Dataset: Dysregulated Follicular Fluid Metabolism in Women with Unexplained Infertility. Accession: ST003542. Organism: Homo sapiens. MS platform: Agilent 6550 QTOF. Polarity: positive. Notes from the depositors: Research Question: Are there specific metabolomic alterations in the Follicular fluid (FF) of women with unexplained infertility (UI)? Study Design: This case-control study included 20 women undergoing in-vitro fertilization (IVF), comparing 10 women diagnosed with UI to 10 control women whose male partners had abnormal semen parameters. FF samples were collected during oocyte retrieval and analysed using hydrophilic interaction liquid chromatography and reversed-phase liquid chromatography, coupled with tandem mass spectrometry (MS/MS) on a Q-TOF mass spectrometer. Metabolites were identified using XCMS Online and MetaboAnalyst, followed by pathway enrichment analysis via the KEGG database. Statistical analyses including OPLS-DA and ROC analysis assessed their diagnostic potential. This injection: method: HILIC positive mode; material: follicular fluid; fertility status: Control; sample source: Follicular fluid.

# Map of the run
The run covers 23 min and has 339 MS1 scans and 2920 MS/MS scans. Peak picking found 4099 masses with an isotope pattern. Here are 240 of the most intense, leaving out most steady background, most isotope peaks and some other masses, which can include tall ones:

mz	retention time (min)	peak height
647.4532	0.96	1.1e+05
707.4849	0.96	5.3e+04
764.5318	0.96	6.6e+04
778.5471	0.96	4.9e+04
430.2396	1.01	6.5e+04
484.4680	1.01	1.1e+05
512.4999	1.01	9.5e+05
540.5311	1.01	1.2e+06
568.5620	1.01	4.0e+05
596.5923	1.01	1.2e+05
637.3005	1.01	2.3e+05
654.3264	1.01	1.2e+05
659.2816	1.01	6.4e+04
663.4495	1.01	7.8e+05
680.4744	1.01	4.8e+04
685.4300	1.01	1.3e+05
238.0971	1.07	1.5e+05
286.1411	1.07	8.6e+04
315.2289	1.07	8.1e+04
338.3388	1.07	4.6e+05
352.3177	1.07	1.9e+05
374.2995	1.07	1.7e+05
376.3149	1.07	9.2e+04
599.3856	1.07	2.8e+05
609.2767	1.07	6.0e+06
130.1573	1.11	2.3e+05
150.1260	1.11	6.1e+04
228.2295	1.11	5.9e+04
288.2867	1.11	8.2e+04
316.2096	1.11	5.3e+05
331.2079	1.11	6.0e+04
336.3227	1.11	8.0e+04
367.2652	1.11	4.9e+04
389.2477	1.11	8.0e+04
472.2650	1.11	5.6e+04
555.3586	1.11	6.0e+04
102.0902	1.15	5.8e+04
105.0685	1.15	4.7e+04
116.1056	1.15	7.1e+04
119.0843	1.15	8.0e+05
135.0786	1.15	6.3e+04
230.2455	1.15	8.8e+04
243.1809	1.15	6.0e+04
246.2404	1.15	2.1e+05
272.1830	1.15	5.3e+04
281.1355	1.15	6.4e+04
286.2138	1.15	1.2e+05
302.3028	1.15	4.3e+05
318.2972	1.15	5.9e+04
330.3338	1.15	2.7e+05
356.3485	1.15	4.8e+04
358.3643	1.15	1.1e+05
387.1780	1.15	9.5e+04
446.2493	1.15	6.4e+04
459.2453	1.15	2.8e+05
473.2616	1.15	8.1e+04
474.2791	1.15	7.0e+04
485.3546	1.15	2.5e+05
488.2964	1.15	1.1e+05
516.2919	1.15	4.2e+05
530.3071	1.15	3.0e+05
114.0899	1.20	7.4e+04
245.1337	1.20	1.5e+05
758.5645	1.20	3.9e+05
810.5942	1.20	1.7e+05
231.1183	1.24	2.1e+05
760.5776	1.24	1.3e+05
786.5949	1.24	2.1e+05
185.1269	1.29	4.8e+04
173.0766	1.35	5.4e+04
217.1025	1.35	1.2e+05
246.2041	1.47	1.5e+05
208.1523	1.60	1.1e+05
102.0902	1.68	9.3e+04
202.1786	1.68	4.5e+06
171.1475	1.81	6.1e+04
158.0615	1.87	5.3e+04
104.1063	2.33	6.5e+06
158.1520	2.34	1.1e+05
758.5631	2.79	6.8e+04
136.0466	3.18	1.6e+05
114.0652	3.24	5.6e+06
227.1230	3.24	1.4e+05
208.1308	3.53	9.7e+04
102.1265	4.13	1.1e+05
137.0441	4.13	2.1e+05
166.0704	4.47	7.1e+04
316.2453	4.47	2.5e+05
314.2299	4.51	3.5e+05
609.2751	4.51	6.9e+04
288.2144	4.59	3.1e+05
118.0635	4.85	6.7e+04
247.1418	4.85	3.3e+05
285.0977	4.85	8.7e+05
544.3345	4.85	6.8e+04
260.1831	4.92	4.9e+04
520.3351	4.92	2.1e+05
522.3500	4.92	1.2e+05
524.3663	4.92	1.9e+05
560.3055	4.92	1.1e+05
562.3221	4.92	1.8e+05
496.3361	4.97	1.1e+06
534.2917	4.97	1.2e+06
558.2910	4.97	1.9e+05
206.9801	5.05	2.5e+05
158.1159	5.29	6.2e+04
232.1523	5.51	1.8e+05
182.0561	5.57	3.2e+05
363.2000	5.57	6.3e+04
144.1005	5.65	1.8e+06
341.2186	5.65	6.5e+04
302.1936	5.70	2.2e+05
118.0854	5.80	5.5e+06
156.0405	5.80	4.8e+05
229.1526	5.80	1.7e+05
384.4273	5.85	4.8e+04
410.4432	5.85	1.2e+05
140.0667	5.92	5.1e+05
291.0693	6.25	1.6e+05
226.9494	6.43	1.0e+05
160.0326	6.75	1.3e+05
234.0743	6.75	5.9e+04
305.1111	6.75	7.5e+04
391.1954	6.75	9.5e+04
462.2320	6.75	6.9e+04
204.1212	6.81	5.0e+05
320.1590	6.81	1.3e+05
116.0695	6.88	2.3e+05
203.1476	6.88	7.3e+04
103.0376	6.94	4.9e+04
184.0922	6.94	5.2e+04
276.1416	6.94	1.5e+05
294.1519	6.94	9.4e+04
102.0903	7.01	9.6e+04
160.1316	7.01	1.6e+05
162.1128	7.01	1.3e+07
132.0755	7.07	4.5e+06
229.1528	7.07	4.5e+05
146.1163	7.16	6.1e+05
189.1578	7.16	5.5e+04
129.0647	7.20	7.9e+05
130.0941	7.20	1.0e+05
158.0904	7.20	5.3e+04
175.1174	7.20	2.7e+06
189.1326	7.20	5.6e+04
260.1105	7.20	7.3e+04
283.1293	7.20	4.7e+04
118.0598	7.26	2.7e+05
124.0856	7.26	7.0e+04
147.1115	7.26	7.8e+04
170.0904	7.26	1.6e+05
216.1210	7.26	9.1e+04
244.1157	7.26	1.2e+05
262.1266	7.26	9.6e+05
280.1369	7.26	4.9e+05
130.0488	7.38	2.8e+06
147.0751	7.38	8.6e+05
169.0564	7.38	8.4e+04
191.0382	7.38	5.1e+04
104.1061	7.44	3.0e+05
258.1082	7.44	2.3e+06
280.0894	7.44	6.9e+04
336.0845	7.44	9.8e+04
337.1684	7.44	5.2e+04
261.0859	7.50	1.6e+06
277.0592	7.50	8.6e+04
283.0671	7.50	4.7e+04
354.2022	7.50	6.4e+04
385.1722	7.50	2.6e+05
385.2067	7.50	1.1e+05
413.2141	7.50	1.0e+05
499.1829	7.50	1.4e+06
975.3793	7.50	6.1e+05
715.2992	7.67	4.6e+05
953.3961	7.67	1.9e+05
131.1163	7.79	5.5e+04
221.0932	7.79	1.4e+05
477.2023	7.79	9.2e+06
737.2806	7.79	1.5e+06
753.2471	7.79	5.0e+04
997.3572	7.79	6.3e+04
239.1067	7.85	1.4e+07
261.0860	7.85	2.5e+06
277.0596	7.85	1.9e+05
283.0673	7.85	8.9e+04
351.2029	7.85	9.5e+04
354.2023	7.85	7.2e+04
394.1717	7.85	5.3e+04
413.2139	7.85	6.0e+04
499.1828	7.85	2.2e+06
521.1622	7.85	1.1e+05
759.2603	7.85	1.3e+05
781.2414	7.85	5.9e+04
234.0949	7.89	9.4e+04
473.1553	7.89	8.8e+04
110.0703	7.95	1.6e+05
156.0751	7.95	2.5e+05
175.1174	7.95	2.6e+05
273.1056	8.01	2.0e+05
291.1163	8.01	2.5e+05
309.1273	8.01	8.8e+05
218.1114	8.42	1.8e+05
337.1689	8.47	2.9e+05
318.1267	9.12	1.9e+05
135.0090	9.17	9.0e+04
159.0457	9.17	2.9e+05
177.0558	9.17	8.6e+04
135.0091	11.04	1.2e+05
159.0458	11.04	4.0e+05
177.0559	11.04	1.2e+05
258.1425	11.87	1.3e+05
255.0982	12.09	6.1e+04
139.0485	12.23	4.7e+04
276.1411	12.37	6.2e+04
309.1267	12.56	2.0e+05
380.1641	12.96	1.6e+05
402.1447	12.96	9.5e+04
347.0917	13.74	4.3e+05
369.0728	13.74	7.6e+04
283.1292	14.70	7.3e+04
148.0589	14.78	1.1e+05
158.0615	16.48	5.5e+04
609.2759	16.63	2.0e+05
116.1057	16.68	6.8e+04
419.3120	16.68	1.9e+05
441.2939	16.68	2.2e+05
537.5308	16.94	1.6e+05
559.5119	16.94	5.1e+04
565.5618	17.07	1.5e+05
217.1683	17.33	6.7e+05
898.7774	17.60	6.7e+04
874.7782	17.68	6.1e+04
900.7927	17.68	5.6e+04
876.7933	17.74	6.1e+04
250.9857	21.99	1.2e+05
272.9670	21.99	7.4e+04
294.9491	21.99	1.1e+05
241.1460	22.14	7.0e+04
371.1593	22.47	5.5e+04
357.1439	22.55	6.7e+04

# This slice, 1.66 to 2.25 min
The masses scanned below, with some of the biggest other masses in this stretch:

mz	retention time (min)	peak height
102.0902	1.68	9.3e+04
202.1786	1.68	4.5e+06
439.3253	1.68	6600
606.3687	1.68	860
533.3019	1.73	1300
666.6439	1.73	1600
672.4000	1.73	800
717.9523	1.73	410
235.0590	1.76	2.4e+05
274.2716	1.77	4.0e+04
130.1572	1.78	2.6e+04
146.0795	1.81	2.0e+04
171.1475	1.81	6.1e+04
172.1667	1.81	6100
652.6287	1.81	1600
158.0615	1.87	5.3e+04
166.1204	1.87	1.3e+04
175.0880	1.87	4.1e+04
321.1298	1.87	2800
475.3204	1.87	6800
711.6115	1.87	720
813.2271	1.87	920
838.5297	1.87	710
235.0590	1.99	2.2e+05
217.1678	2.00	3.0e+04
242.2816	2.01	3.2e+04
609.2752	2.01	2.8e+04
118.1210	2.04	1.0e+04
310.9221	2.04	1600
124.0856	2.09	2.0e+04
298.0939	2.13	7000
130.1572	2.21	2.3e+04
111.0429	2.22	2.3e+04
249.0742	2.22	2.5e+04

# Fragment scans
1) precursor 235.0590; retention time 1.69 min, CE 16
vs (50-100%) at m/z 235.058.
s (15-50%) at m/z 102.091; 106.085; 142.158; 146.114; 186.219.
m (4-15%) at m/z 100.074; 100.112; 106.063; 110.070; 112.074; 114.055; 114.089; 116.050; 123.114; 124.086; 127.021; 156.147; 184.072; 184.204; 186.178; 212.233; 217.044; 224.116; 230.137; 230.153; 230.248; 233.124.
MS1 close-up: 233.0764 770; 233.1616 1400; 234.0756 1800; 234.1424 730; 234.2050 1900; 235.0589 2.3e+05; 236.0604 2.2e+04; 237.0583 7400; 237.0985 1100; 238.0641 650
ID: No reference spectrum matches. No formula scored well. By mass alone: 124.086 C6H10N3+, 110.070 C5H8N3+, 106.085 C4H12NO2+, 102.091 C5H12NO+.

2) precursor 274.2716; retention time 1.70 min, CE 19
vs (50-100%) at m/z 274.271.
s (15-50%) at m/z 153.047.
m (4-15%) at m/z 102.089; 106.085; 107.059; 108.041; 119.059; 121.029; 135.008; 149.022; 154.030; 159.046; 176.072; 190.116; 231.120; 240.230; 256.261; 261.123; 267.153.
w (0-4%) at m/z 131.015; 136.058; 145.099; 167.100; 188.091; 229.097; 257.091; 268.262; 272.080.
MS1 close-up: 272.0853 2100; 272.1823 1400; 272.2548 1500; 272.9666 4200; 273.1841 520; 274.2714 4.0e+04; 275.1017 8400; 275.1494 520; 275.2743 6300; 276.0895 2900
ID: Best ion formula, uncertain: C16H36NO2+.

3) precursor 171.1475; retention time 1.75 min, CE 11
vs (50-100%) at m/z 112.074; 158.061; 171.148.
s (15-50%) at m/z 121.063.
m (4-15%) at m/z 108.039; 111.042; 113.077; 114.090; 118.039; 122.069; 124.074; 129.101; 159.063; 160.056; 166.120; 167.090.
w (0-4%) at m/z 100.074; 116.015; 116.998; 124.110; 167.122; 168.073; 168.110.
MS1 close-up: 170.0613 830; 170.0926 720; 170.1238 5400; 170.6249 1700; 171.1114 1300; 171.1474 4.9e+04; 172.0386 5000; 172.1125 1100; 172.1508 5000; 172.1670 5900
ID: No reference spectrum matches. No formula scored well. Precursor loses C3H6 to 129.101, C3H9N to 112.074.

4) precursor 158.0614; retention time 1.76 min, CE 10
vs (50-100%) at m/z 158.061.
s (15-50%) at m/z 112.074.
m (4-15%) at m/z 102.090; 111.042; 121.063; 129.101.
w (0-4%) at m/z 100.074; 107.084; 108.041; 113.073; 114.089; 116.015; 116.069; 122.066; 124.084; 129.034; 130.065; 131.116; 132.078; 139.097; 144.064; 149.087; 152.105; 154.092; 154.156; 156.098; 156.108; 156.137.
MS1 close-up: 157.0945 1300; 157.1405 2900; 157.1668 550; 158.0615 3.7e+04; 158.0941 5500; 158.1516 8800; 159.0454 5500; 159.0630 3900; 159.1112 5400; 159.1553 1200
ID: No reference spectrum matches. Candidate ion formulas, none certain: C7H12NOS+, score 0.15.

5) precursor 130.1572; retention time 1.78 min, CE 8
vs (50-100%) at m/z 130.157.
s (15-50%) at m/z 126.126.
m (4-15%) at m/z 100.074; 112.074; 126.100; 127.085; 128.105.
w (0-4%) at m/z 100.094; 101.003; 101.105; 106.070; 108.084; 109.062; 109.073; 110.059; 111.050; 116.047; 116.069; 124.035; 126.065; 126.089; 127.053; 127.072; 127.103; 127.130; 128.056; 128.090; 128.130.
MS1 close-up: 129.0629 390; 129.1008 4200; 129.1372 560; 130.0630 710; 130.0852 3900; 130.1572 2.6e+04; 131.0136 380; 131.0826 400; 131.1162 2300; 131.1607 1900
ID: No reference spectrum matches. No formula scored well.

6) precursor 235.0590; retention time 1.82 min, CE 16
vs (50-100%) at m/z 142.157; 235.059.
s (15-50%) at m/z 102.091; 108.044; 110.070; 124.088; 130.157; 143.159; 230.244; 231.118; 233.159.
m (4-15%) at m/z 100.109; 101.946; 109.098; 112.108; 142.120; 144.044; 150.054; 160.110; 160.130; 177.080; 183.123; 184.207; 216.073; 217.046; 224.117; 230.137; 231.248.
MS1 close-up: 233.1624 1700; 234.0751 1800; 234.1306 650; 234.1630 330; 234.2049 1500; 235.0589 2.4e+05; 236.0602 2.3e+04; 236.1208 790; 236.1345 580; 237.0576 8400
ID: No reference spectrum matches. No formula scored well. By mass alone: 110.070 C5H8N3+, 102.091 C5H12NO+.

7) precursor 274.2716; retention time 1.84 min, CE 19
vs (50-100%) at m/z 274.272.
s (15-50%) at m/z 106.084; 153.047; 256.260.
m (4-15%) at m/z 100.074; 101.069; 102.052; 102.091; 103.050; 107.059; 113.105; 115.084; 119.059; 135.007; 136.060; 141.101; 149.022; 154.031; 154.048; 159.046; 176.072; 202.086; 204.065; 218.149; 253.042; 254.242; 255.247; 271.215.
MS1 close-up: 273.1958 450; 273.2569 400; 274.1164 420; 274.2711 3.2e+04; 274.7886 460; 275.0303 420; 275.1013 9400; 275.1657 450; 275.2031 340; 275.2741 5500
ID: Best ion formula, uncertain: C16H36NO2+.

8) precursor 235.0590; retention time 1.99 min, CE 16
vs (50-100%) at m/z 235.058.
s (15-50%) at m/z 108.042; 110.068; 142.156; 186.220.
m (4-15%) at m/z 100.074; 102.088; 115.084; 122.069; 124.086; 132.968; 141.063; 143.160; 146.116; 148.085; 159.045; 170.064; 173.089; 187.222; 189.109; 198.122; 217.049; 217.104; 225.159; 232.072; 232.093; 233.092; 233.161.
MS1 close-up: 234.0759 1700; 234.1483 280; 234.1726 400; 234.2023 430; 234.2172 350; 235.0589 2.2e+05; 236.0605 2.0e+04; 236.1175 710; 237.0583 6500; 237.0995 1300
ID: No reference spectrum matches. No formula scored well. Precursor loses H2O to 217.049. By mass alone: 124.086 C6H10N3+.

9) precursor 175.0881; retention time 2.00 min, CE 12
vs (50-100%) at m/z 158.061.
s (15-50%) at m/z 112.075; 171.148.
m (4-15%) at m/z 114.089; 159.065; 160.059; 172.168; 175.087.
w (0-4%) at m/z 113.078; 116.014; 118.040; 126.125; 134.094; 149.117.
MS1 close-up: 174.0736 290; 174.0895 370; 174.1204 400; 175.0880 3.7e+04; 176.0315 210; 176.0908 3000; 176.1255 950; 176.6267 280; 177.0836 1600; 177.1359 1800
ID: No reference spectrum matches. Candidate ion formulas, none certain: C7H15N2OS+, score 0.22. Precursor loses NH3 to 158.061.

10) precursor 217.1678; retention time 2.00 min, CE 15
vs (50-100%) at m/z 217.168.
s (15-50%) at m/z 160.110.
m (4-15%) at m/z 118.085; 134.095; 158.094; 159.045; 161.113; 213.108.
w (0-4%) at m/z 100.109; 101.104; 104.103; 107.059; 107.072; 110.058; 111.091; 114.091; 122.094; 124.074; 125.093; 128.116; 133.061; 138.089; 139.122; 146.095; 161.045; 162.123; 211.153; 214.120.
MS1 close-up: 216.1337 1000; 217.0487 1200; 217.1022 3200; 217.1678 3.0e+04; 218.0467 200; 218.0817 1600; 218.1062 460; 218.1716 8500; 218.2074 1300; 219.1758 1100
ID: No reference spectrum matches. No formula scored well. Precursor loses C3H9N to 158.094. By mass alone: 160.110 C11H14N+, 146.095 C10H12N+, 139.122 C8H15N2+, 134.095 C9H12N+, 111.091 C6H11N2+, 107.059 C6H7N2+.

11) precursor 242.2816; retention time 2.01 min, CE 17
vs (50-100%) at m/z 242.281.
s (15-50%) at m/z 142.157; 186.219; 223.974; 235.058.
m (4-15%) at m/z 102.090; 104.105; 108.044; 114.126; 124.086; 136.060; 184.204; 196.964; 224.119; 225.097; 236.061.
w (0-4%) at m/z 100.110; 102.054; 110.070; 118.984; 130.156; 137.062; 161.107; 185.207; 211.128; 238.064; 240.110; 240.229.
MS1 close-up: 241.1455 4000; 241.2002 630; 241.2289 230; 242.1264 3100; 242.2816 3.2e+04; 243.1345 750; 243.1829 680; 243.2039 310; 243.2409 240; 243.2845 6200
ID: Best ion formula, uncertain: C16H36N+.

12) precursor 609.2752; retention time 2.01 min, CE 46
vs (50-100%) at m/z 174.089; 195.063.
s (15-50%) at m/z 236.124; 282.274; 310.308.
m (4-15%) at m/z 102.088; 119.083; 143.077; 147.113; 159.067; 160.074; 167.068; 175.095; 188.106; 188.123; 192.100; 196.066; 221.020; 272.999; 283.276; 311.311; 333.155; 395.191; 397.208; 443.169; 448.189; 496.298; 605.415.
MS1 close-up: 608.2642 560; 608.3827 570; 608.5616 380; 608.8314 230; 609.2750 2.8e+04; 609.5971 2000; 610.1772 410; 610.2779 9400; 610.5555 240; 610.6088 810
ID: [M+H]+ of C33H40N2O9: Reserpine, COC(=O)C1C2CC3c4[nH]c5cc(OC)ccc5c4CCN3CC2CC(OC(=O)c2cc(OC)c(OC)c(OC)c2)C1OC, or an isomer much like it.

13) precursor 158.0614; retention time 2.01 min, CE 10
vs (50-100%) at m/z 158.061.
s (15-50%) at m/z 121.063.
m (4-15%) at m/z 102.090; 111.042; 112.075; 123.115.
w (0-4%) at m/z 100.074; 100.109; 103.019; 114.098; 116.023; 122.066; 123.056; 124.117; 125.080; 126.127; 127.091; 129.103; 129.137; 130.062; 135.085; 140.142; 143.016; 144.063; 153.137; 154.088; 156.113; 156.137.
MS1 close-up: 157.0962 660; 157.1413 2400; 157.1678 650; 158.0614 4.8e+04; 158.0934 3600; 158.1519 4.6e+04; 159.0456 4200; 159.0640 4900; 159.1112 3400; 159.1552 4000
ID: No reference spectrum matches. No formula scored well. The spectrum may be mixed.

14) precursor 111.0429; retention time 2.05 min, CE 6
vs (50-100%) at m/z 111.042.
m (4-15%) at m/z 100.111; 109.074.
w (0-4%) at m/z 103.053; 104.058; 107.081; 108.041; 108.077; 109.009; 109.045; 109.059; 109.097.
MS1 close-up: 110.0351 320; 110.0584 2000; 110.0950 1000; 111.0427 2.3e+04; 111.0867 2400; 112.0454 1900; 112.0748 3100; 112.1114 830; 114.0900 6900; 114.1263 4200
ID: Best ion formula, uncertain: C6H7O2+. Possibly formed in the source.

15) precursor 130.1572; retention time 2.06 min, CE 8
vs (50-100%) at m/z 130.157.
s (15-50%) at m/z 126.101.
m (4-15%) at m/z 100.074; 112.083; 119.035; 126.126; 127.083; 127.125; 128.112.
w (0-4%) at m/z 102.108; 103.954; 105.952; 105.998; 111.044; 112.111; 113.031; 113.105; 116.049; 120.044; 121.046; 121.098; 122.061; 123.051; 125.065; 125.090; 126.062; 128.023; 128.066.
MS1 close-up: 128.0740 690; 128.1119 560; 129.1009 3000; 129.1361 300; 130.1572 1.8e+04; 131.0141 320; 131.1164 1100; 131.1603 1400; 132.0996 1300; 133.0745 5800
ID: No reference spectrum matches. No formula scored well.

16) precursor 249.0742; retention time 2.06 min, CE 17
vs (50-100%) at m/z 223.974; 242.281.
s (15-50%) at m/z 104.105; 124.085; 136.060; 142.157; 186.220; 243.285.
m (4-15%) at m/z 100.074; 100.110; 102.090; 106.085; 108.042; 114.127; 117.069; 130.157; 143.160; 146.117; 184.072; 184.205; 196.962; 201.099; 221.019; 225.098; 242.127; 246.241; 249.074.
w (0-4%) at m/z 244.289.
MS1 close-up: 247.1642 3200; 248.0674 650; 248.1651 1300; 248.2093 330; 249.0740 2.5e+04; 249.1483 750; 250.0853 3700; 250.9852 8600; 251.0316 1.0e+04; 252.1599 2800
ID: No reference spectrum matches. No formula scored well. By mass alone: 124.085 C6H10N3+, 117.069 C9H9+, 106.085 C4H12NO2+.

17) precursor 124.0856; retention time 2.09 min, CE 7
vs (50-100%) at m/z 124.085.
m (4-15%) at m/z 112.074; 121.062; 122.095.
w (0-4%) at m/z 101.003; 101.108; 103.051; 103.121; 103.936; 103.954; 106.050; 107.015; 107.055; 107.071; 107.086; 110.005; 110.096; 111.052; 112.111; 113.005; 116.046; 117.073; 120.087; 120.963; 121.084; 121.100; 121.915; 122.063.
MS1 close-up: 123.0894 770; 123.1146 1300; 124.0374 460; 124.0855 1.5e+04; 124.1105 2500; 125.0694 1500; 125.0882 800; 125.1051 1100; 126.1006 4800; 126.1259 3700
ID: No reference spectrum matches. No formula scored well.

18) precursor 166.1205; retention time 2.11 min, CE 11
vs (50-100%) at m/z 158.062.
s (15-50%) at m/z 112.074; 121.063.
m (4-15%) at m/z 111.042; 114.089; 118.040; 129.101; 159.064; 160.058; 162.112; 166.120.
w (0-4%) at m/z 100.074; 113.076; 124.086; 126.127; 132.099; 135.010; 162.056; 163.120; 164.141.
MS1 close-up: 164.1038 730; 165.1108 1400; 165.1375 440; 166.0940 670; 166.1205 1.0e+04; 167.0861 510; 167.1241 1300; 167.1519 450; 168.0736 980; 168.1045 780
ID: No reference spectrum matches. No formula scored well. Precursor loses C2H7N to 121.063.

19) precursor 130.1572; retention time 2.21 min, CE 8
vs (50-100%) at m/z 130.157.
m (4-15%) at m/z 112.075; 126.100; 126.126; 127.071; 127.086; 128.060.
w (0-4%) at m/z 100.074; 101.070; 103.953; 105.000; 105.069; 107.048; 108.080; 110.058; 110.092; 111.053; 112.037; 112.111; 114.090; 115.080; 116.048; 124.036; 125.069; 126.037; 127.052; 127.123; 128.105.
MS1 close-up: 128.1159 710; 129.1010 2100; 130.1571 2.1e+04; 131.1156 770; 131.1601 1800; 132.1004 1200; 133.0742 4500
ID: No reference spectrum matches. No formula scored well.

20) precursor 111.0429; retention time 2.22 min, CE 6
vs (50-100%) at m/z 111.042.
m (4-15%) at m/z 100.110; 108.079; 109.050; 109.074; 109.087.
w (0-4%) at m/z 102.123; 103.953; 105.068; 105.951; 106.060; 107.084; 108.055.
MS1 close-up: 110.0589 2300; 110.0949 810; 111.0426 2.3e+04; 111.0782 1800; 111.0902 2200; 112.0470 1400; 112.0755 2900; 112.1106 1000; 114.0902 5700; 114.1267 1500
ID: Best ion formula, uncertain: C6H7O2+. Possibly formed in the source.

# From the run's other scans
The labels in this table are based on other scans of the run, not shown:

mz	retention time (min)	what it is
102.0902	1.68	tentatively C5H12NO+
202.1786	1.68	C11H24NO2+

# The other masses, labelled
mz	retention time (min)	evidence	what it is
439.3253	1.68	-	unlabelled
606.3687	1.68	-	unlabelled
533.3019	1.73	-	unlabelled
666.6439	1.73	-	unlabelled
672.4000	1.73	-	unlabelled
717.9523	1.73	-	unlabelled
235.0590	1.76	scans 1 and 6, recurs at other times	unlabelled (perhaps background, or a peak's tail)
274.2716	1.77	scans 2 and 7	tentatively C16H36NO2+
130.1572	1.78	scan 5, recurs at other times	unlabelled (perhaps background, or a peak's tail)
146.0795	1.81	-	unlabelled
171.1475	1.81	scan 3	unlabelled
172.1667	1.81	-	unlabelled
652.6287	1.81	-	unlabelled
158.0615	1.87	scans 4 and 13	unlabelled
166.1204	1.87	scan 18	unlabelled
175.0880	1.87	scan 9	unlabelled
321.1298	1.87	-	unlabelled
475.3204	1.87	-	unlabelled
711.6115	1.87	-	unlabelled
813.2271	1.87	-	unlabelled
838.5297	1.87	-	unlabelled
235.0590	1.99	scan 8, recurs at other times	unlabelled (perhaps background, or a peak's tail)
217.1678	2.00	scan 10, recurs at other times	unlabelled (perhaps background, or a peak's tail)
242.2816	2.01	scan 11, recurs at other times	tentatively C16H36N+ (perhaps background, or a peak's tail)
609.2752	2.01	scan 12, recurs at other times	likely Reserpine or an isomer, C33H40N2O9 [M+H]+, often an added standard (perhaps background, or a peak's tail)
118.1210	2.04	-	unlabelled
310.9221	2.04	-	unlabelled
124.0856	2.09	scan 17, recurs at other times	unlabelled (perhaps background, or a peak's tail)
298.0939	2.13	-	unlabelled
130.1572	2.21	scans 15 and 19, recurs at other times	unlabelled (perhaps background, or a peak's tail)
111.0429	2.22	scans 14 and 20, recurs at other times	tentatively C6H7O2+ (perhaps background, or a peak's tail)
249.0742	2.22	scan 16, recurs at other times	unlabelled (perhaps background, or a peak's tail)